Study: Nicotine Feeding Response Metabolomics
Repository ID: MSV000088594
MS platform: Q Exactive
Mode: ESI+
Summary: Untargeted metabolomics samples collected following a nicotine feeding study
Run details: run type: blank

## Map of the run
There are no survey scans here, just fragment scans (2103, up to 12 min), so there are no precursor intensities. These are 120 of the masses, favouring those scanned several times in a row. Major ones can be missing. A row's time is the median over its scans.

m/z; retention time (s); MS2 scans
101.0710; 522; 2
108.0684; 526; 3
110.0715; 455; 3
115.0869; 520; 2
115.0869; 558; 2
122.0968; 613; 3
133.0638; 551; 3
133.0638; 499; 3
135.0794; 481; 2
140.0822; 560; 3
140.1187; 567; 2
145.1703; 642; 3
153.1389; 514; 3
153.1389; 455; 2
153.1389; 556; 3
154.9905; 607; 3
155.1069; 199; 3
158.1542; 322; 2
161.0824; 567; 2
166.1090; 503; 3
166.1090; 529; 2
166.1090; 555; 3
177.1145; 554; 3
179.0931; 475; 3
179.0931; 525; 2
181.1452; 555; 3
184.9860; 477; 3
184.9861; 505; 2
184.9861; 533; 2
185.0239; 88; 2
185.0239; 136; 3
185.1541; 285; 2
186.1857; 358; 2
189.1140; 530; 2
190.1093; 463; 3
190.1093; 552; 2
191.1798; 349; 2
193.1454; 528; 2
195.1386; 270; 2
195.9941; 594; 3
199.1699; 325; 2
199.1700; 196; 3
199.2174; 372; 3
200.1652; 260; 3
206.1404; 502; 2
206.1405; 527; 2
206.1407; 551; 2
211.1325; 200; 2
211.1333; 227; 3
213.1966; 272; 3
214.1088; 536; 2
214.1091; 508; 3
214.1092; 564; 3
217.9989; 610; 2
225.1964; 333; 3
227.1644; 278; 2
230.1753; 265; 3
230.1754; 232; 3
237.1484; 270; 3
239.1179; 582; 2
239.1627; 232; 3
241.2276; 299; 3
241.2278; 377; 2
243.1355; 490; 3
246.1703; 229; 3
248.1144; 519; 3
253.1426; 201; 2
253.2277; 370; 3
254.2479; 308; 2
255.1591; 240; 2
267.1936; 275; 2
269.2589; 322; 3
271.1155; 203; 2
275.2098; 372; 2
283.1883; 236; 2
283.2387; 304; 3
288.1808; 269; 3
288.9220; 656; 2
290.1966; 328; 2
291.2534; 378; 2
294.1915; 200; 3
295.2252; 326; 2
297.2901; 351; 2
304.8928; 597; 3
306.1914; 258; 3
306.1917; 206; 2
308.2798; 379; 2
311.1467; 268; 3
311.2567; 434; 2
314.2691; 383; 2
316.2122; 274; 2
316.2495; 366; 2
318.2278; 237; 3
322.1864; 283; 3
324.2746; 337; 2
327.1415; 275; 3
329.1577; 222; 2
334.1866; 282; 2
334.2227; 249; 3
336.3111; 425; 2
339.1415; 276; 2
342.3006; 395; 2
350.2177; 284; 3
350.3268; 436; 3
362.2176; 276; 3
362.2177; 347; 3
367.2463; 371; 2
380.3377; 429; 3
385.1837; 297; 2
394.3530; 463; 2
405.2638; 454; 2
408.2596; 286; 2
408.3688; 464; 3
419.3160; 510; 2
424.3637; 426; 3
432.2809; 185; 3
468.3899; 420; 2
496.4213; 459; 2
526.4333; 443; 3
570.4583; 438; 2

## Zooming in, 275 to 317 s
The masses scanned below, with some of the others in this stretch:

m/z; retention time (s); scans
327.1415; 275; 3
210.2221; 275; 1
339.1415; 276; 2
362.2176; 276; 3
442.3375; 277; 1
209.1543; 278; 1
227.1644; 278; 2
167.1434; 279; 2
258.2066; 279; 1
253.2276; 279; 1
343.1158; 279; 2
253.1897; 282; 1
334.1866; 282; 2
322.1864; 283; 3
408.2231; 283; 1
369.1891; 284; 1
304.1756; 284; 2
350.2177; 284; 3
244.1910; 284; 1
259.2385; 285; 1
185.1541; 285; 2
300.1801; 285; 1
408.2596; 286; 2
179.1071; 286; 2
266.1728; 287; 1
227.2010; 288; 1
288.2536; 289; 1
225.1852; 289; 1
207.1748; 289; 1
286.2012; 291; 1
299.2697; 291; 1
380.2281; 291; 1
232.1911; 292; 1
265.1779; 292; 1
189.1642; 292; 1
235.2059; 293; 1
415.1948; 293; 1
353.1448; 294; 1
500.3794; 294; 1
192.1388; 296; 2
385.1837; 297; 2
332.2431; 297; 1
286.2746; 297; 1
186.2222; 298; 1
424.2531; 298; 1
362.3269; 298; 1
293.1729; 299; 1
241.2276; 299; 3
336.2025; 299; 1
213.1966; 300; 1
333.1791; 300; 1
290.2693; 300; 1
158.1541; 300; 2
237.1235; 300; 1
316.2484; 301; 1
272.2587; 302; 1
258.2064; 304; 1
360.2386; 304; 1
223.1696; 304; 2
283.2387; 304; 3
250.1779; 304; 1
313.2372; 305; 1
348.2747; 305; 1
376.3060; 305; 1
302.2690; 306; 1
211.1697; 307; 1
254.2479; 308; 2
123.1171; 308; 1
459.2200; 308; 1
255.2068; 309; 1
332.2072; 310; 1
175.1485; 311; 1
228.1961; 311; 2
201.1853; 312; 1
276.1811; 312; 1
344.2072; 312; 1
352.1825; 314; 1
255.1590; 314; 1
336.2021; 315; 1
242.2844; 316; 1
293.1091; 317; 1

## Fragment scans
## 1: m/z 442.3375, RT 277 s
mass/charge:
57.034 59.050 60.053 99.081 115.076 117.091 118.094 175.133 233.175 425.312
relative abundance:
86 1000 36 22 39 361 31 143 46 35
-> Likely PPG (7), CC(O)COC(C)COC(C)COC(C)COC(C)COC(C)COC(C)CO (C21H44O8, [M+NH4]+). Class: Organooxygen compounds.
Ranked candidates for C21H44O8 [M+NH4]+: PPG (7), CC(O)COC(C)COC(C)COC(C)COC(C)COC(C)COC(C)CO (0.86); CC(O)COCC(C)OCC(C)OCC(C)OCC(C)OCC(C)OCC(C)O (0.03); not listed (0.11)
Peak assignments: m/z 57.034 C3H5O+; m/z 59.050 C3H7O+; m/z 117.091 C6H13O2+; m/z 175.133 C9H19O3+; m/z 233.175 C12H25O4+

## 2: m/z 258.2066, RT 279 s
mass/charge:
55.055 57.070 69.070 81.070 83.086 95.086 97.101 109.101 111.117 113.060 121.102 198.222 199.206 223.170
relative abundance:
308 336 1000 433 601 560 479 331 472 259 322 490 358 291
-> Ion formula C14H28NO3+; adduct and structure open.
Peak assignments: m/z 55.055 C4H7+; m/z 57.070 C4H9+; m/z 69.070 C5H9+; m/z 81.070 C6H9+; m/z 83.086 C6H11+; m/z 95.086 C7H11+; m/z 97.101 C7H13+; m/z 109.101 C8H13+; m/z 111.117 C8H15+; m/z 113.060 C6H9O2+; m/z 121.102 C9H13+; m/z 199.206 C13H27O+ loss of CHNO2; m/z 223.170 C14H23O2+ loss of H2O + NH3

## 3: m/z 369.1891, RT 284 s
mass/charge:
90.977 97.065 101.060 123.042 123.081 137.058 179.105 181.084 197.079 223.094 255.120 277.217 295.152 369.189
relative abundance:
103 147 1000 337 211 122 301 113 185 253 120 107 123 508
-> Ion C17H30NaO7+, likely [M+Na]+ of C17H30O7; structure open.
Peak assignments: m/z 97.065 C6H9O+; m/z 101.060 C5H9O2+; m/z 123.042 C5H8NaO2+; m/z 123.081 C8H11O+; m/z 137.058 C6H10NaO2+; m/z 179.105 C9H16NaO2+; m/z 181.084 C8H14NaO3+; m/z 197.079 C8H14NaO4+; m/z 223.094 C10H16NaO4+; m/z 255.120 C11H20NaO5+; m/z 295.152 C14H24NaO5+ loss of C3H6O2; m/z 369.189 C17H30NaO7+ precursor

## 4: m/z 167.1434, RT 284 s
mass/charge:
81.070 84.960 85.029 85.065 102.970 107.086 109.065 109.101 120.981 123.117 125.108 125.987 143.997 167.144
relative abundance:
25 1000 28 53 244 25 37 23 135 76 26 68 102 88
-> Ion formula C11H19O+; adduct and structure open. This ion alone may not settle the call. Much of the strong signal is not assigned to this ion.

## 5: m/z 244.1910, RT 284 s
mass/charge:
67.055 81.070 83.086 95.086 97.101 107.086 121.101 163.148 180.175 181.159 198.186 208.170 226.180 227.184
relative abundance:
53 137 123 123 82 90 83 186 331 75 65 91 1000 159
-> Ion C13H26NO3+, likely [M+H]+ of C13H25NO3; structure open.
Ranked candidates for C13H25NO3 [M+H]+: 13-amino-13-oxotridecanoic acid, NC(=O)CCCCCCCCCCCC(=O)O (in silico) (0.21); not listed (0.79)
Peak assignments: m/z 67.055 C5H7+; m/z 81.070 C6H9+; m/z 83.086 C6H11+; m/z 95.086 C7H11+; m/z 97.101 C7H13+; m/z 107.086 C8H11+; m/z 121.101 C9H13+; m/z 163.148 C12H19+; m/z 180.175 C12H22N+ loss of CH2O2 + H2O; m/z 181.159 C12H21O+ loss of CH5NO2; m/z 198.186 C12H24NO+ loss of CH2O2; m/z 208.170 C13H22NO+ loss of 2 H2O; m/z 226.180 C13H24NO2+ loss of H2O

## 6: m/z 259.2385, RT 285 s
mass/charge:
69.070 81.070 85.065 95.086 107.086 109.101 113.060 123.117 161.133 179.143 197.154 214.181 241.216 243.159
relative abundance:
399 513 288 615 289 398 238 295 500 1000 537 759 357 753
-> Best ion formula, uncertain: C14H31N2O2+. This ion alone may not settle the call.
Peak assignments: m/z 69.070 C5H9+; m/z 81.070 C6H9+; m/z 85.065 C5H9O+; m/z 95.086 C7H11+; m/z 107.086 C8H11+; m/z 109.101 C8H13+; m/z 113.060 C6H9O2+; m/z 123.117 C9H15+; m/z 214.181 C12H24NO2+ loss of C2H7N

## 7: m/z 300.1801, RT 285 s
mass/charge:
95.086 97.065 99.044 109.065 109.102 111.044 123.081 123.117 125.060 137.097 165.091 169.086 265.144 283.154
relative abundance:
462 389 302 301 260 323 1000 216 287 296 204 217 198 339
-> Ion C15H26NO5+, likely [M+NH4]+ of C15H22O5; structure open.
Peak assignments: m/z 95.086 C7H11+; m/z 97.065 C6H9O+; m/z 99.044 C5H7O2+; m/z 109.065 C7H9O+; m/z 109.102 C8H13+; m/z 111.044 C6H7O2+; m/z 123.081 C8H11O+; m/z 123.117 C9H15+; m/z 125.060 C7H9O2+; m/z 137.097 C9H13O+; m/z 165.091 C10H13O2+; m/z 169.086 C9H13O3+; m/z 265.144 C15H21O4+ loss of H2O + NH3; m/z 283.154 C15H23O5+ loss of NH3

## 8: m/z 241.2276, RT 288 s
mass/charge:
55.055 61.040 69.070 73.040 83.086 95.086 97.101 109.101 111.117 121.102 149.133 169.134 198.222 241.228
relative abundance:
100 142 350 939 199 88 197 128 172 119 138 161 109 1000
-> Best ion formula, uncertain: C14H29N2O+.
Peak assignments: m/z 55.055 C4H7+; m/z 69.070 C5H9+; m/z 73.040 C2H5N2O+; m/z 83.086 C6H11+; m/z 95.086 C7H11+; m/z 97.101 C7H13+; m/z 109.101 C8H13+; m/z 111.117 C8H15+; m/z 121.102 C9H13+; m/z 149.133 C11H17+; m/z 169.134 C9H17N2O+ loss of C5H12; m/z 198.222 C13H28N+ loss of HNCO; m/z 241.228 C14H29N2O+ precursor

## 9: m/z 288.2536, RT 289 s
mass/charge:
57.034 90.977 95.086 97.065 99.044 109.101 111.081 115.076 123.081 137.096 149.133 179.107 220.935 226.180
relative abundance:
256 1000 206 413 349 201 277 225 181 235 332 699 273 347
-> Best ion formula, uncertain: C16H34NO3+. This spectrum alone may not be enough to confirm it.
Peak assignments: m/z 57.034 C3H5O+; m/z 95.086 C7H11+; m/z 97.065 C6H9O+; m/z 99.044 C5H7O2+; m/z 109.101 C8H13+; m/z 111.081 C7H11O+; m/z 115.076 C6H11O2+; m/z 123.081 C8H11O+; m/z 137.096 C9H13O+; m/z 149.133 C11H17+; m/z 226.180 C13H24NO2+

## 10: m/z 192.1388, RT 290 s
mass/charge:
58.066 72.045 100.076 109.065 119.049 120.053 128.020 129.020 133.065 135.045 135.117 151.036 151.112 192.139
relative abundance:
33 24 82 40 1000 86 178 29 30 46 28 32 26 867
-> Ion formula C12H18NO+; adduct and structure open. Class: Benzene and substituted derivatives.
Peak assignments: m/z 100.076 C5H10NO+ loss of C7H8; m/z 109.065 C7H9O+ loss of C5H9N; m/z 119.049 C8H7O+ loss of C4H11N; m/z 192.139 C12H18NO+ precursor

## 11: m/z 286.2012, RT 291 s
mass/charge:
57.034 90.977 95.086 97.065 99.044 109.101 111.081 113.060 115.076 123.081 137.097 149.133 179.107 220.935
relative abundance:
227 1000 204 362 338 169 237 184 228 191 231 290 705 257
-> Best ion formula, uncertain: C15H28NO4+. This ion alone may not settle the call.
Peak assignments: m/z 57.034 C3H5O+; m/z 95.086 C7H11+; m/z 97.065 C6H9O+; m/z 99.044 C5H7O2+; m/z 109.101 C8H13+; m/z 111.081 C7H11O+; m/z 113.060 C6H9O2+; m/z 115.076 C6H11O2+; m/z 123.081 C8H11O+; m/z 137.097 C9H13O+; m/z 149.133 C11H17+

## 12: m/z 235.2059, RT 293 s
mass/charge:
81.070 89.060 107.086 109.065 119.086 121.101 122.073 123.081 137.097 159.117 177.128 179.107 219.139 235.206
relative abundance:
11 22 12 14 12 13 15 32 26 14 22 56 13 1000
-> Best ion formula, uncertain: C16H27O+.
Peak assignments: m/z 81.070 C6H9+; m/z 107.086 C8H11+; m/z 109.065 C7H9O+; m/z 119.086 C9H11+; m/z 121.101 C9H13+; m/z 122.073 C8H10O+•; m/z 123.081 C8H11O+; m/z 137.097 C9H13O+ loss of C7H14; m/z 177.128 C12H17O+ loss of C4H10; m/z 235.206 C16H27O+ precursor

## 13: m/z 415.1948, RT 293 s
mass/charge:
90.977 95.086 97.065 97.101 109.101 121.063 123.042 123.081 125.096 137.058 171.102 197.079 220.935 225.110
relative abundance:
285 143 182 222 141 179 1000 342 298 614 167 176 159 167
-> By mass alone: 171.102 C9H15O3+, 125.096 C8H13O+, 123.081 C8H11O+, 109.101 C8H13+, 97.101 C7H13+, 97.065 C6H9O+, 95.086 C7H11+.

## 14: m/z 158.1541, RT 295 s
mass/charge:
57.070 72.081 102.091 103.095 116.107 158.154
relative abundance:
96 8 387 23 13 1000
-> Ion C9H20NO+, likely [M+H]+ of C9H19NO; structure open.
Peak assignments: m/z 57.070 C4H9+; m/z 102.091 C5H12NO+ loss of C4H8; m/z 158.154 C9H20NO+ precursor

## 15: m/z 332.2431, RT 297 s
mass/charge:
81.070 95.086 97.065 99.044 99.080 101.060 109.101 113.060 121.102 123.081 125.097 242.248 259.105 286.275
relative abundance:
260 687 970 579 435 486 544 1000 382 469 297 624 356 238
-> Ranked ion formulas (unconfirmed): C17H34NO5+ 0.72. Assuming C17H34NO5+: fragments: 242.248 C15H32NO+, 125.097 C8H13O+, 123.081 C8H11O+, 121.102 C9H13+, 113.060 C6H9O2+, 109.101 C8H13+, 101.060 C5H9O2+, 99.080 C6H11O+, 99.044 C5H7O2+, 97.065 C6H9O+, 95.086 C7H11+, 81.070 C6H9+.

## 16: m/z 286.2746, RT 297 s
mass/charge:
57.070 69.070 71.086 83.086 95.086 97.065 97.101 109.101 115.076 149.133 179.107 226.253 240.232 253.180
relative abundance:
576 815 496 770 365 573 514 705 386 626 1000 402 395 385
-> Ion formula C17H36NO2+; adduct and structure open.
Peak assignments: m/z 57.070 C4H9+; m/z 69.070 C5H9+; m/z 71.086 C5H11+; m/z 83.086 C6H11+; m/z 95.086 C7H11+; m/z 97.065 C6H9O+; m/z 97.101 C7H13+; m/z 109.101 C8H13+; m/z 115.076 C6H11O2+; m/z 149.133 C11H17+; m/z 226.253 C15H32N+ loss of C2H4O2; m/z 240.232 C15H30NO+ loss of C2H6O

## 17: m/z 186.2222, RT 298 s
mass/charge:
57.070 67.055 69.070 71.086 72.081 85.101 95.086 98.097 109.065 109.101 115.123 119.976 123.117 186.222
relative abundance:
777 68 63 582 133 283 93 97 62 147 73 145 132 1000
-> Ion formula C12H28N+; adduct and structure open.
Peak assignments: m/z 57.070 C4H9+; m/z 69.070 C5H9+; m/z 71.086 C5H11+; m/z 72.081 C4H10N+; m/z 85.101 C6H13+; m/z 186.222 C12H28N+ precursor

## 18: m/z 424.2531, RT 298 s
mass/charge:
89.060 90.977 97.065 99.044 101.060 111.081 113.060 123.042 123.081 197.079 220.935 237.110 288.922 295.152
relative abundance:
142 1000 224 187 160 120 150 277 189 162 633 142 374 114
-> By mass alone: 123.081 C8H11O+, 113.060 C6H9O2+, 111.081 C7H11O+, 101.060 C5H9O2+, 99.044 C5H7O2+, 97.065 C6H9O+, 89.060 C4H9O2+.

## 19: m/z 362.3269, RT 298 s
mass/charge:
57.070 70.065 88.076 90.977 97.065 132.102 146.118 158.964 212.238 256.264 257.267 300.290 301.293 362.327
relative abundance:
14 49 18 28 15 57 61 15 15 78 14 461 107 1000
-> Ion formula C20H44NO4+; adduct and structure open. Class: Organonitrogen compounds.
Peak assignments: m/z 70.065 C4H8N+; m/z 132.102 C6H14NO2+; m/z 146.118 C7H16NO2+; m/z 256.264 C16H34NO+; m/z 300.290 C18H38NO2+ loss of C2H6O2; m/z 362.327 C20H44NO4+ precursor

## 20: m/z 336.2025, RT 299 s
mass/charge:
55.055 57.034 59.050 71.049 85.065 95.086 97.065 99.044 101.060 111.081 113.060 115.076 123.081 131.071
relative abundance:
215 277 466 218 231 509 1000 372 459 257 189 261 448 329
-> Ion C15H30NO7+, likely [M+NH4]+ of C15H26O7; structure open.
Peak assignments: m/z 55.055 C4H7+; m/z 57.034 C3H5O+; m/z 59.050 C3H7O+; m/z 71.049 C4H7O+; m/z 85.065 C5H9O+; m/z 95.086 C7H11+; m/z 97.065 C6H9O+; m/z 99.044 C5H7O2+; m/z 101.060 C5H9O2+; m/z 111.081 C7H11O+; m/z 113.060 C6H9O2+; m/z 115.076 C6H11O2+; m/z 123.081 C8H11O+; m/z 131.071 C6H11O3+

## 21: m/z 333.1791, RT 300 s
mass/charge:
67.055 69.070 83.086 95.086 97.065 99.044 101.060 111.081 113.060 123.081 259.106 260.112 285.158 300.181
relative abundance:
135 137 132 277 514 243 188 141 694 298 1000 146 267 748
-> By mass alone: 123.081 C8H11O+, 113.060 C6H9O2+, 111.081 C7H11O+, 101.060 C5H9O2+, 99.044 C5H7O2+, 97.065 C6H9O+, 95.086 C7H11+, 83.086 C6H11+, 69.070 C5H9+, 67.055 C5H7+.

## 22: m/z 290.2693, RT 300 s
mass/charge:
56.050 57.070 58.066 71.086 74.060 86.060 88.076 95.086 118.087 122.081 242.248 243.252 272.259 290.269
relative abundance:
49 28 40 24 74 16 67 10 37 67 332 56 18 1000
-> Ion formula C16H36NO3+; adduct and structure open. Class: Organonitrogen compounds.
Peak assignments: m/z 56.050 C3H6N+; m/z 57.070 C4H9+; m/z 58.066 C3H8N+; m/z 71.086 C5H11+; m/z 74.060 C3H8NO+; m/z 86.060 C4H8NO+; m/z 88.076 C4H10NO+; m/z 118.087 C5H12NO2+; m/z 122.081 C4H12NO3+; m/z 242.248 C15H32NO+ loss of CH4O2; m/z 272.259 C16H34NO2+ loss of H2O; m/z 290.269 C16H36NO3+ precursor

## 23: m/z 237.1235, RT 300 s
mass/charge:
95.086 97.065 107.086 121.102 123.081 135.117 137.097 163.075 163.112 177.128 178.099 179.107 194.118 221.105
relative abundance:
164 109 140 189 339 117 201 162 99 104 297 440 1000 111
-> Ion C12H17N2O3+, likely [M+H]+ of C12H16N2O3; structure open.
Peak assignments: m/z 95.086 C7H11+; m/z 97.065 C6H9O+; m/z 107.086 C8H11+; m/z 121.102 C9H13+; m/z 123.081 C8H11O+; m/z 135.117 C10H15+; m/z 137.097 C9H13O+; m/z 163.075 C10H11O2+ loss of C2H6N2O; m/z 163.112 C11H15O+ loss of CH2N2O2; m/z 178.099 C11H14O2+•; m/z 179.107 C11H15O2+ loss of CH2N2O; m/z 194.118 C11H16NO2+ loss of HNCO; m/z 221.105 C12H15NO3+•

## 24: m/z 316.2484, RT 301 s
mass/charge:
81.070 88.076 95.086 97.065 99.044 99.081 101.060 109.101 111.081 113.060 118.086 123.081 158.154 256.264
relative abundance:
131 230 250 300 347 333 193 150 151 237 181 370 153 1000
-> Ion formula C17H34NO4+; adduct and structure open.
Peak assignments: m/z 81.070 C6H9+; m/z 95.086 C7H11+; m/z 97.065 C6H9O+; m/z 99.044 C5H7O2+; m/z 99.081 C6H11O+; m/z 101.060 C5H9O2+; m/z 109.101 C8H13+; m/z 111.081 C7H11O+; m/z 113.060 C6H9O2+; m/z 123.081 C8H11O+; m/z 158.154 C9H20NO+

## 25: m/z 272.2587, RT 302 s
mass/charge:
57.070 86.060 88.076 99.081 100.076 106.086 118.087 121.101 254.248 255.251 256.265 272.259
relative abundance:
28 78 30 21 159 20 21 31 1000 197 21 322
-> Ion C16H34NO2+, likely [M+H]+ of C16H33NO2; structure open.
Ranked candidates for C16H33NO2 [M+H]+: CCCCCCCCCCCCN1CCOC(O)C1 (in silico) (0.11); not listed (0.89)
Peak assignments: m/z 86.060 C4H8NO+; m/z 100.076 C5H10NO+; m/z 254.248 C16H32NO+ loss of H2O; m/z 272.259 C16H34NO2+ precursor

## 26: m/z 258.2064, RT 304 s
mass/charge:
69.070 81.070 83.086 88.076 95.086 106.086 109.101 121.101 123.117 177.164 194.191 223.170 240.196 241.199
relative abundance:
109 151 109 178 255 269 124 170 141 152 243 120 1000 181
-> Ion C14H28NO3+, likely [M+H]+ of C14H27NO3; structure open.
Ranked candidates for C14H27NO3 [M+H]+: 14-amino-14-oxotetradecanoic acid, NC(=O)CCCCCCCCCCCCC(=O)O (in silico) (0.12); 14-amino-7-oxotetradecanoic acid, NCCCCCCCC(=O)CCCCCC(=O)O (0.06); not listed (0.82)
Peak assignments: m/z 69.070 C5H9+; m/z 81.070 C6H9+; m/z 83.086 C6H11+; m/z 88.076 C4H10NO+; m/z 95.086 C7H11+; m/z 106.086 C4H12NO2+; m/z 109.101 C8H13+; m/z 121.101 C9H13+; m/z 123.117 C9H15+; m/z 177.164 C13H21+; m/z 194.191 C13H24N+ loss of CH2O2 + H2O; m/z 223.170 C14H23O2+ loss of H2O + NH3; m/z 240.196 C14H26NO2+ loss of H2O

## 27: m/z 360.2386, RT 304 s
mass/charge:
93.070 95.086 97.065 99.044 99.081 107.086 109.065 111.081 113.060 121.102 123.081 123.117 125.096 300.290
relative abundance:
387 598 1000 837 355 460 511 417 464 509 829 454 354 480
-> Ion C18H34NO6+, likely [M+NH4]+ of C18H30O6; structure open.
Peak assignments: m/z 93.070 C7H9+; m/z 95.086 C7H11+; m/z 97.065 C6H9O+; m/z 99.044 C5H7O2+; m/z 99.081 C6H11O+; m/z 107.086 C8H11+; m/z 109.065 C7H9O+; m/z 111.081 C7H11O+; m/z 113.060 C6H9O2+; m/z 121.102 C9H13+; m/z 123.081 C8H11O+; m/z 123.117 C9H15+; m/z 125.096 C8H13O+

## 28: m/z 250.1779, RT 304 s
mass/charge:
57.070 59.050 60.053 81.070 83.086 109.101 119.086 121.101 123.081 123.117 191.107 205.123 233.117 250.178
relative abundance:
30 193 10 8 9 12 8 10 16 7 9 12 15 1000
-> Ion formula C13H25NNaO2+; adduct and structure open. This ion alone may not settle the call.
Peak assignments: m/z 57.070 C4H9+; m/z 59.050 C3H7O+; m/z 81.070 C6H9+; m/z 83.086 C6H11+; m/z 109.101 C8H13+; m/z 119.086 C9H11+; m/z 121.101 C9H13+; m/z 123.081 C8H11O+; m/z 250.178 C13H25NNaO2+ precursor

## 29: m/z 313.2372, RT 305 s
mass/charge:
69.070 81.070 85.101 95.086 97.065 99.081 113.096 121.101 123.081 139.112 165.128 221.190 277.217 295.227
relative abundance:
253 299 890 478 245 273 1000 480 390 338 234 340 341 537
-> Ion formula C18H33O4+; adduct and structure open.
Peak assignments: m/z 69.070 C5H9+; m/z 81.070 C6H9+; m/z 85.101 C6H13+; m/z 95.086 C7H11+; m/z 97.065 C6H9O+; m/z 99.081 C6H11O+; m/z 113.096 C7H13O+; m/z 121.101 C9H13+; m/z 123.081 C8H11O+; m/z 139.112 C9H15O+; m/z 165.128 C11H17O+; m/z 221.190 C15H25O+ loss of C3H8O3; m/z 277.217 C18H29O2+ loss of 2 H2O; m/z 295.227 C18H31O3+ loss of H2O

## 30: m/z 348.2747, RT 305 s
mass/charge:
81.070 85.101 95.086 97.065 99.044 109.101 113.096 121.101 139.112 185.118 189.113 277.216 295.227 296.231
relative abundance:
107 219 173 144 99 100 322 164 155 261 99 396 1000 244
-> Tentatively the lipid FA 18:1;O3 (C18H34O5, [M+NH4]+).
Peak assignments: m/z 81.070 C6H9+; m/z 85.101 C6H13+; m/z 95.086 C7H11+; m/z 97.065 C6H9O+; m/z 99.044 C5H7O2+; m/z 109.101 C8H13+; m/z 113.096 C7H13O+; m/z 121.101 C9H13+; m/z 139.112 C9H15O+; m/z 185.118 C10H17O3+; m/z 189.113 C9H17O4+; m/z 277.216 C18H29O2+; m/z 295.227 C18H31O3+ loss of 2 H2O + NH3

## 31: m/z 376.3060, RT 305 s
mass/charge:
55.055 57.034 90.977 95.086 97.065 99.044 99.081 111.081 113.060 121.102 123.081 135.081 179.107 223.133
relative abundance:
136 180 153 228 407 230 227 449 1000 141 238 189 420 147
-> Ion C20H42NO5+, likely [M+NH4]+ of C20H38O5; structure open.
Peak assignments: m/z 55.055 C4H7+; m/z 57.034 C3H5O+; m/z 95.086 C7H11+; m/z 97.065 C6H9O+; m/z 99.044 C5H7O2+; m/z 99.081 C6H11O+; m/z 111.081 C7H11O+; m/z 113.060 C6H9O2+; m/z 121.102 C9H13+; m/z 123.081 C8H11O+; m/z 135.081 C9H11O+; m/z 179.107 C11H15O2+

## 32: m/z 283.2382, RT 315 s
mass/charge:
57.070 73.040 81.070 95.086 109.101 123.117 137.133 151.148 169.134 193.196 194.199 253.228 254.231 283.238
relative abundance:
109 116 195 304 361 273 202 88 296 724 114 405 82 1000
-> Best ion formula, uncertain: C16H31N2O2+.
Peak assignments: m/z 57.070 C4H9+; m/z 73.040 C2H5N2O+; m/z 81.070 C6H9+; m/z 95.086 C7H11+; m/z 109.101 C8H13+; m/z 123.117 C9H15+; m/z 137.133 C10H17+; m/z 151.148 C11H19+; m/z 169.134 C9H17N2O+; m/z 193.196 C14H25+ loss of C2H6N2O2; m/z 253.228 C15H29N2O+ loss of CH2O; m/z 283.238 C16H31N2O2+ precursor

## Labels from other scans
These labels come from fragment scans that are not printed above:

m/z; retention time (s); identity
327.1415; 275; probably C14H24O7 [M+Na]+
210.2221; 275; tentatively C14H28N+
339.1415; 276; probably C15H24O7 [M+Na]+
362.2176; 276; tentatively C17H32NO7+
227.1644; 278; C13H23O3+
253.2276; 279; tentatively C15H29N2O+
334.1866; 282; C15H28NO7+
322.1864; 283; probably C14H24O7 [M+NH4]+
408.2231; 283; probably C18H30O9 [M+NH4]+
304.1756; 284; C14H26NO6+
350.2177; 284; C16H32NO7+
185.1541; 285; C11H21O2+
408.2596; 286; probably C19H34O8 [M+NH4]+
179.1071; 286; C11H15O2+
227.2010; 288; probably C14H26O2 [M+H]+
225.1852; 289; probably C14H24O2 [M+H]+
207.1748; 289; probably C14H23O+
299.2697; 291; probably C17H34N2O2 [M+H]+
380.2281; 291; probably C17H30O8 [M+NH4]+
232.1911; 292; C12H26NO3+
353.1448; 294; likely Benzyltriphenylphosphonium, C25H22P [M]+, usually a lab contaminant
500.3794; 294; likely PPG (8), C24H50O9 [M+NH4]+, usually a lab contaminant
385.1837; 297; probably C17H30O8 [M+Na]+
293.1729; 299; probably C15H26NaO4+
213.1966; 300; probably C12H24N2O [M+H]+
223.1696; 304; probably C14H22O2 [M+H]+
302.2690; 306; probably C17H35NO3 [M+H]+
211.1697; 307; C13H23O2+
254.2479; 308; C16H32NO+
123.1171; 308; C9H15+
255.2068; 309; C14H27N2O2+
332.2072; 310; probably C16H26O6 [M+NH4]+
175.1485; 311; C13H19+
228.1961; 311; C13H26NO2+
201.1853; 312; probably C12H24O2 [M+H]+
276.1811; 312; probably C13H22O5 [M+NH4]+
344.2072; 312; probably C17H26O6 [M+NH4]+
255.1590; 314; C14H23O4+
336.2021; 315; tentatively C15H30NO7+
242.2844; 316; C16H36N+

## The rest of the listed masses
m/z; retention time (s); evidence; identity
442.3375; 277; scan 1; likely PPG (7), C21H44O8 [M+NH4]+, usually a lab contaminant
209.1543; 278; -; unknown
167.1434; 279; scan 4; probably C11H19O+ (the spectrum may be mixed)
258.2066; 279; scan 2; C14H28NO3+
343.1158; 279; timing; probably [M+K]+ of the molecule that gives 322.1864 (C14H24O7)
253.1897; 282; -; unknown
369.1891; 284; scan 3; probably C17H30O7 [M+Na]+
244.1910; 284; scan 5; probably C13H25NO3 [M+H]+
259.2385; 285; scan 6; tentatively C14H31N2O2+
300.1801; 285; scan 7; probably C15H22O5 [M+NH4]+
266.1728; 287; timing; probably [M+Na]+ of the molecule that gives 244.1910 (C13H25NO3)
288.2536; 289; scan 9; tentatively C16H34NO3+
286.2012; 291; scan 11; tentatively C15H28NO4+
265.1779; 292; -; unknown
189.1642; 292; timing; probably [M+H-2H2O]+ of the molecule that gives 225.1852 (C14H24O2)
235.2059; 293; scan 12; tentatively C16H27O+
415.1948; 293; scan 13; unknown
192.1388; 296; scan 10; C12H18NO+
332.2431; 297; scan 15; unknown
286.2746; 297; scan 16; C17H36NO2+
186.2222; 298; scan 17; C12H28N+
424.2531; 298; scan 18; unknown
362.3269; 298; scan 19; C20H44NO4+
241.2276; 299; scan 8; tentatively C14H29N2O+
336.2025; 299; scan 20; probably C15H26O7 [M+NH4]+
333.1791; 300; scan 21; unknown
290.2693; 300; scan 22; C16H36NO3+
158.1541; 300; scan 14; probably C9H19NO [M+H]+
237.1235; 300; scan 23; probably C12H16N2O3 [M+H]+
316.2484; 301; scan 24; C17H34NO4+
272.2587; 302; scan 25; probably C16H33NO2 [M+H]+
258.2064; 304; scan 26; probably C14H27NO3 [M+H]+
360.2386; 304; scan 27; probably C18H30O6 [M+NH4]+
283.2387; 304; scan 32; tentatively C16H31N2O2+
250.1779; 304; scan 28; probably C13H25NNaO2+
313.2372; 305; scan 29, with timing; probably [M+H-H2O]+ of the molecule that gives 348.2747 (tentatively FA 18:1;O3)
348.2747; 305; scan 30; tentatively FA 18:1;O3, C18H34O5 [M+NH4]+
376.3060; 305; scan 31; probably C20H38O5 [M+NH4]+
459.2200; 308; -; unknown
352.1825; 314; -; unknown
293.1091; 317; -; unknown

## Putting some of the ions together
- At 283 s, 2 masses probably come from one molecule, C14H24O7: 322.1864 [M+NH4]+ and 343.1158 [M+K]+.
- At 284 s, 2 masses probably come from one molecule, C13H25NO3: 244.1910 [M+H]+ and 266.1728 [M+Na]+.
- At 289 s, 2 masses probably come from one molecule, C14H24O2: 225.1852 [M+H]+ and 189.1642 [M+H-2H2O]+.
- At 305 s, 2 masses probably come from one molecule, tentatively FA 18:1;O3 (C18H34O5): 348.2747 [M+NH4]+ and 313.2372 [M+H-H2O]+.